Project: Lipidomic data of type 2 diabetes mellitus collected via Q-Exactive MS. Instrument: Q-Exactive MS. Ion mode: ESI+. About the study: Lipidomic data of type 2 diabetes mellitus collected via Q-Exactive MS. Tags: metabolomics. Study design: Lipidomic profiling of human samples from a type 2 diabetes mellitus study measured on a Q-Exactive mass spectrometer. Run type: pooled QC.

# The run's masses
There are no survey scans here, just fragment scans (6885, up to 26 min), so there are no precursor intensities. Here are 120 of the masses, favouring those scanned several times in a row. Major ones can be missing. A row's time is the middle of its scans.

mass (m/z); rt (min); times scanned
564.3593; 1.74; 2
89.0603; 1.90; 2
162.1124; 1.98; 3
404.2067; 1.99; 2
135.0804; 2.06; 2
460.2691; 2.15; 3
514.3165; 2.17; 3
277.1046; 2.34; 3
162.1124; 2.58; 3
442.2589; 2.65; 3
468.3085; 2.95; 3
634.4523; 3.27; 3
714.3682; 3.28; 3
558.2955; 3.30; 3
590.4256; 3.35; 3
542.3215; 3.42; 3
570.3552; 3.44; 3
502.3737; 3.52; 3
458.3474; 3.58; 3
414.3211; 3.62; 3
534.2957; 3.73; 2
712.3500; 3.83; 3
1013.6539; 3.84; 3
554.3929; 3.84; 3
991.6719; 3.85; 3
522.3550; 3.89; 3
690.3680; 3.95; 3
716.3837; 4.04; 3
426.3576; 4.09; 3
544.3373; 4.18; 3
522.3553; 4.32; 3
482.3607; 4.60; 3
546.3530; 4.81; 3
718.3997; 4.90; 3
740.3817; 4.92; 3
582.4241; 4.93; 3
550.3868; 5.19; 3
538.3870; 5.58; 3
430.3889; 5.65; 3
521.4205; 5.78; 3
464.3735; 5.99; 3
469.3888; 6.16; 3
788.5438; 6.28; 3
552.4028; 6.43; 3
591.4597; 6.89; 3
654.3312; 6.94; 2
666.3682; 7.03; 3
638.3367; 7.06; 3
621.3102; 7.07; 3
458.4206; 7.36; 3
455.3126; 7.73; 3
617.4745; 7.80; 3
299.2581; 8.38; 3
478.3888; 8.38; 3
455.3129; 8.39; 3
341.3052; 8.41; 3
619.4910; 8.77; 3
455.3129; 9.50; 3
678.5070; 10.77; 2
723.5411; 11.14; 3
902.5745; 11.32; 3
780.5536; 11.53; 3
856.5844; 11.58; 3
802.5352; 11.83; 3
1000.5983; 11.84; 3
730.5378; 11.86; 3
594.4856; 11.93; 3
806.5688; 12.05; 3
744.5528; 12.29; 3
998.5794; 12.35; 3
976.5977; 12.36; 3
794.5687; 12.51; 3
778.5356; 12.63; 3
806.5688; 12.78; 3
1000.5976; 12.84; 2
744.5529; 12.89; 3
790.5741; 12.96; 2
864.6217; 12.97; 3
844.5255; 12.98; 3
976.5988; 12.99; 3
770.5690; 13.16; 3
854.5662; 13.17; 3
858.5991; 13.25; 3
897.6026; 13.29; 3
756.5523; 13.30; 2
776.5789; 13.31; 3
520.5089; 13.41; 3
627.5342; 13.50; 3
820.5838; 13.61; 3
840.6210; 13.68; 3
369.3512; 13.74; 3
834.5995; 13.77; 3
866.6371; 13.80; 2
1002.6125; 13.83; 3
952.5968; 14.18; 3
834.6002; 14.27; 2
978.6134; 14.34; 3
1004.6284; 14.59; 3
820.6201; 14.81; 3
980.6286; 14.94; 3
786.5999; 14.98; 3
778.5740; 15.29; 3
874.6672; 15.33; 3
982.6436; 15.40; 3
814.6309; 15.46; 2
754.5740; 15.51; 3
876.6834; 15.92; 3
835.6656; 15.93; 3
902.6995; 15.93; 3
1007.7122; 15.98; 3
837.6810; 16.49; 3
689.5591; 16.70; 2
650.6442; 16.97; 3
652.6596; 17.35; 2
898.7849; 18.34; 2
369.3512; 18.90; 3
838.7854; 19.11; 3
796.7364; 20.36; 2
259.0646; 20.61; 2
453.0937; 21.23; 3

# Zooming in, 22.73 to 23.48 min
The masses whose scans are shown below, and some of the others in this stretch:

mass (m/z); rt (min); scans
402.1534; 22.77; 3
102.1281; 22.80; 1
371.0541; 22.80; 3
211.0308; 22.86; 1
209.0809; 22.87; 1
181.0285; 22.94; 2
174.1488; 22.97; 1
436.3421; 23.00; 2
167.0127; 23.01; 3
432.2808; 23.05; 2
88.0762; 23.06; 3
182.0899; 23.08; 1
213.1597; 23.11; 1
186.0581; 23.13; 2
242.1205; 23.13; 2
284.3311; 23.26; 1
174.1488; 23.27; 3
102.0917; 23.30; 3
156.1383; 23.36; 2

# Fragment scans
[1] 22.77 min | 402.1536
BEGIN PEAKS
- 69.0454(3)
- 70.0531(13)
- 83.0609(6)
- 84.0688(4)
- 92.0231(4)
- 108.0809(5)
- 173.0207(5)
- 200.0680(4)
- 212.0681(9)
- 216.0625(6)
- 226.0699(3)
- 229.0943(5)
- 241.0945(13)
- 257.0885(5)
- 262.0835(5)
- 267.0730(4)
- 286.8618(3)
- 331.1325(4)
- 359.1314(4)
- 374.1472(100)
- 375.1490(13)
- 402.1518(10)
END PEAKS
Low-mass fragments fit 108.0809 C7H10N+, 83.0609 C4H7N2+.

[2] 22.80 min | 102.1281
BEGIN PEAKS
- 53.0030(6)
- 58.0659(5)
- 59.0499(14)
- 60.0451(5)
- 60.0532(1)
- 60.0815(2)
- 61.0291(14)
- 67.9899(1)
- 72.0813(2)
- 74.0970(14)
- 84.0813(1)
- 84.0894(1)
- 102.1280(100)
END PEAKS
Tentative composition C6H16N+.

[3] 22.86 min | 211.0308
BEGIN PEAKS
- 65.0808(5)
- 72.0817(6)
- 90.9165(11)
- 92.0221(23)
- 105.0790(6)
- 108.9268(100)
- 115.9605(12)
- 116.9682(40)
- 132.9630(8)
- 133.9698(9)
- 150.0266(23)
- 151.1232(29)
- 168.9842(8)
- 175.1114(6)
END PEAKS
Reads as inorganic or metal-containing ion.

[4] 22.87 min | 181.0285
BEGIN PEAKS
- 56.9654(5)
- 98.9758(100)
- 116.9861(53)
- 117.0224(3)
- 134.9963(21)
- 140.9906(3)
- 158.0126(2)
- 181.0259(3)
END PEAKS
Reads as inorganic or metal-containing ion.

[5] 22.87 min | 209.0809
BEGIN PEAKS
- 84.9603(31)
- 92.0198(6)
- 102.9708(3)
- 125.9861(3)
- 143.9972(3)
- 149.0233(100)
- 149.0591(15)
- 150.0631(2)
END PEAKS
Tentative composition C11H13O4+. This spectrum alone may not be enough to confirm it.
Chance of each structure for C11H12O4 [M+H]+: 2-propoxycarbonylbenzoic acid, CCCOC(=O)c1ccccc1C(=O)O: 0.15; not listed: 0.85
Fragment ions: m/z 149.0233 C8H5O3+ (C3H8O lost)

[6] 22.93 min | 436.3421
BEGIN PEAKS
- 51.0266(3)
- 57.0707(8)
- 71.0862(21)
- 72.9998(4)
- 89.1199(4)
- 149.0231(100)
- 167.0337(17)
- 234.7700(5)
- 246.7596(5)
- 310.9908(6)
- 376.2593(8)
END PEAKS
C26H46NO4+; most likely C26H42O4 as [M+NH4]+. No structure assigned. Likely class: Benzene and substituted derivatives.
Chance of each structure for C26H42O4 [M+NH4]+: Dinonyl phthalate, CCCCCCCCCOC(=O)c1ccccc1C(=O)OCCCCCCCCC: 0.11; Octyl decyl phthalate, CCCCCCCCCCOC(=O)c1ccccc1C(=O)OCCCCCCCC: 0.05; 1-O-heptyl 2-O-undecyl benzene-1,2-dicarboxylate, CCCCCCCCCCCOC(=O)c1ccccc1C(=O)OCCCCCCC: 0.04; bis(2-ethylheptyl) benzene-1,2-dicarboxylate, CCCCCC(CC)COC(=O)c1ccccc1C(=O)OCC(CC)CCCCC: 0.03; not listed: 0.77
Fragment ions: m/z 57.0707 C4H9+; m/z 71.0862 C5H11+; m/z 149.0231 C8H5O3+; m/z 167.0337 C8H7O4+

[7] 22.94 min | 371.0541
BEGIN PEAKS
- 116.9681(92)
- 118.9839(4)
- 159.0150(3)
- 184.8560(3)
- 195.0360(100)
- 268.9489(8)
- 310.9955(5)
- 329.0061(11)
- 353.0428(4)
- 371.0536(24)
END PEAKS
Reads as metal adduct ion.

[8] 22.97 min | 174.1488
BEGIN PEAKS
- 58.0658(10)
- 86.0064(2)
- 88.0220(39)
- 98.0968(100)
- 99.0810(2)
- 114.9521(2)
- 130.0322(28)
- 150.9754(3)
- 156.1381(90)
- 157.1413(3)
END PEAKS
The ion is C9H20NO2+.
Fragment ions: m/z 58.0658 C3H8N+ (C6H12O2 lost); m/z 98.0968 C6H12N+ (C3H8O2 lost); m/z 156.1381 C9H18NO+ (H2O lost)

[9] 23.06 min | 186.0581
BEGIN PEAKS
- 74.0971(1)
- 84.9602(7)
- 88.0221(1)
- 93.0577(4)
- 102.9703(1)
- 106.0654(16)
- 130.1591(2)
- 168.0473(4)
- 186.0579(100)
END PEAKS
Tentative composition C8H12NO2S+.
Fragment ions: m/z 88.0221 C3H6NS+ (C5H6O2 lost); m/z 93.0577 C6H7N+•; m/z 106.0654 C7H8N+ (CH4O2S lost); m/z 168.0473 C8H10NOS+ (H2O lost); m/z 186.0579 C8H12NO2S+ precursor

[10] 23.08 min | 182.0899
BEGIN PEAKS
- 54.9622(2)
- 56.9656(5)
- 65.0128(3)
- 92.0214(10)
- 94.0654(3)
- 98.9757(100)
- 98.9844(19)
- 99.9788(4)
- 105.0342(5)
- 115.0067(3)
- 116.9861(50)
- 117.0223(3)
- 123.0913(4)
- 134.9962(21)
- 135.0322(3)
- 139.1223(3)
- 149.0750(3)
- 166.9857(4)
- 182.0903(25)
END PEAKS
Tentative composition C6H13N3NaO2+. Another ion of the same compound would help confirm this. Some main peaks are unassigned, so the spectrum may be mixed.

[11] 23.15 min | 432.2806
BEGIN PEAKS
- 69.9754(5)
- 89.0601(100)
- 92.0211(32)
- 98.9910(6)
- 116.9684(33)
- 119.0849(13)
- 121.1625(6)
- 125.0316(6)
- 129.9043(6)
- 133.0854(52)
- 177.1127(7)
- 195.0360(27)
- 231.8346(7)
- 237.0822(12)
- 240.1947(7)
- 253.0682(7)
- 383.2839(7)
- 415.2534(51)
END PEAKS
Tentative composition C18H42NO10+. This spectrum alone may not be enough to confirm it.
Chance of each structure for C18H38O10 [M+NH4]+: Nonaethylene glycol, OCCOCCOCCOCCOCCOCCOCCOCCOCCO: 0.48; not listed: 0.52
Fragment ions: m/z 89.0601 C4H9O2+; m/z 119.0849 C9H11+; m/z 133.0854 C6H13O3+; m/z 177.1127 C8H17O4+

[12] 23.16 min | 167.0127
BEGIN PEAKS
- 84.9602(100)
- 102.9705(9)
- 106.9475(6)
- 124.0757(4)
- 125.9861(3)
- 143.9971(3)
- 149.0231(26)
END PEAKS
Reads as inorganic or metal-containing ion.

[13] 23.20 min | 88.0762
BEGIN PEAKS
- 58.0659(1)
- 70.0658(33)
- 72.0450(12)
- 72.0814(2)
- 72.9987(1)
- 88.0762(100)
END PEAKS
C4H10NO+; most likely C4H9NO as [M+H]+. No structure assigned.
Fragment ions: m/z 70.0658 C4H8N+ (H2O lost); m/z 72.0450 C3H6NO+ (CH4 lost); m/z 88.0762 C4H10NO+ precursor

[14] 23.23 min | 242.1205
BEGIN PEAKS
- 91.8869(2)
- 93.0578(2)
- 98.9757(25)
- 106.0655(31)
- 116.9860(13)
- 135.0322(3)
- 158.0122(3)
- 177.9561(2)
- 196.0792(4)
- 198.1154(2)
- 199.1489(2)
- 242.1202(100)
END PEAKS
Precursor loses C2H6O to 196.0792. Low-mass fragments fit 106.0655 C7H8N+.

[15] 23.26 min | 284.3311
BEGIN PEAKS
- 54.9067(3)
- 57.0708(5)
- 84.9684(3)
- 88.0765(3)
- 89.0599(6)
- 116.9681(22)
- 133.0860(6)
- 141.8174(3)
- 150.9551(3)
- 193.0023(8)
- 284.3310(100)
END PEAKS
Tentative composition C19H42N+. This spectrum alone may not be enough to confirm it.

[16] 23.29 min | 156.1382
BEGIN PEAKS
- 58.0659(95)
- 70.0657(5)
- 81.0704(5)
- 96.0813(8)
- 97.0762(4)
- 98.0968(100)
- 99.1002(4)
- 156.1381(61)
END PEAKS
Tentatively Triacetonamine, CC1(C)CC(=O)CC(C)(C)N1 (C9H17NO, [M+H]+).
Chance of each structure for C9H17NO [M+H]+: Triacetonamine, CC1(C)CC(=O)CC(C)(C)N1: 0.66; not listed: 0.34
Fragment ions: m/z 58.0659 C3H8N+ (C6H10O lost); m/z 70.0657 C4H8N+ (C5H10O lost); m/z 81.0704 C6H9+ (C3H9NO lost); m/z 96.0813 C6H10N+ (C3H8O lost); m/z 98.0968 C6H12N+ (C3H6O lost); m/z 156.1381 C9H18NO+ precursor

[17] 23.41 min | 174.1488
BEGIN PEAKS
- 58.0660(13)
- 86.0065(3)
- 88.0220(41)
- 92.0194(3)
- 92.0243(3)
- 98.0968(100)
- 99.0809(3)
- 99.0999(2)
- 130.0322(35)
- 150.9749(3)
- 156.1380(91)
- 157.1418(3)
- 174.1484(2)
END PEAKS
The ion is C9H20NO2+.
Fragment ions: m/z 58.0660 C3H8N+ (C6H12O2 lost); m/z 98.0968 C6H12N+ (C3H8O2 lost); m/z 156.1380 C9H18NO+ (H2O lost); m/z 174.1484 C9H20NO2+ precursor

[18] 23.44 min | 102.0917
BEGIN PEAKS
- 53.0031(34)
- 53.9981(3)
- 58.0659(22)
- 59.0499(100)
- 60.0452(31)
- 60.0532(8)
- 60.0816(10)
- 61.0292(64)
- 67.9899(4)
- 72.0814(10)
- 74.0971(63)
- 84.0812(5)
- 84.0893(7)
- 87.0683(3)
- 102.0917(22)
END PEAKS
Tentative composition C5H12NO+. May be an in-source fragment.
Fragment ions: m/z 58.0659 C3H8N+ (C2H4O lost); m/z 59.0499 C3H7O+ (C2H5N lost); m/z 60.0452 C2H6NO+ (C3H6 lost); m/z 60.0816 C3H10N+ (C2H2O lost); m/z 72.0814 C4H10N+ (CH2O lost); m/z 74.0971 C4H12N+ (CO lost); m/z 84.0812 C5H10N+ (H2O lost); m/z 102.0917 C5H12NO+ precursor

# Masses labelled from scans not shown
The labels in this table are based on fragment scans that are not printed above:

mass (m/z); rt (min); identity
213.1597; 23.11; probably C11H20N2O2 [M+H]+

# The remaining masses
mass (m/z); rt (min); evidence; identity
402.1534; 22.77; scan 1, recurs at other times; unassigned (perhaps background, or a peak's tail)
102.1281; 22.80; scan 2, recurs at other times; tentatively C6H16N+ (perhaps background, or a peak's tail)
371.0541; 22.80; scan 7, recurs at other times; probably a metal adduct ion (perhaps background, or a peak's tail)
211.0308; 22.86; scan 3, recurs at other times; probably an inorganic or metal-containing ion (perhaps background, or a peak's tail)
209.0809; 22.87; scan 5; tentatively C11H13O4+
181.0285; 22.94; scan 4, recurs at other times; probably an inorganic or metal-containing ion (perhaps background, or a peak's tail)
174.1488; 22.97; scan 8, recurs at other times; C9H20NO2+ (perhaps background, or a peak's tail)
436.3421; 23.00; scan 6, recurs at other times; probably C26H42O4 [M+NH4]+ (perhaps background, or a peak's tail)
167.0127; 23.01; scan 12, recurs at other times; probably an inorganic or metal-containing ion (perhaps background, or a peak's tail)
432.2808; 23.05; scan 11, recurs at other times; tentatively C18H42NO10+ (perhaps background, or a peak's tail)
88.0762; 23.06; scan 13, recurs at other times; probably C4H9NO [M+H]+ (perhaps background, or a peak's tail)
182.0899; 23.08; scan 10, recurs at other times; tentatively C6H13N3NaO2+ (the spectrum may be mixed) (perhaps background, or a peak's tail)
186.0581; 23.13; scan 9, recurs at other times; tentatively C8H12NO2S+ (perhaps background, or a peak's tail)
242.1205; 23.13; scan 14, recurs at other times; unassigned (perhaps background, or a peak's tail)
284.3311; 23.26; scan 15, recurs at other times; tentatively C19H42N+ (perhaps background, or a peak's tail)
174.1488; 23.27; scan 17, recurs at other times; C9H20NO2+ (perhaps background, or a peak's tail)
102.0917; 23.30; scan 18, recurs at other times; tentatively C5H12NO+ (perhaps background, or a peak's tail)
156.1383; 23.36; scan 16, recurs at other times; tentatively Triacetonamine, C9H17NO [M+H]+, usually a lab contaminant (perhaps background, or a peak's tail)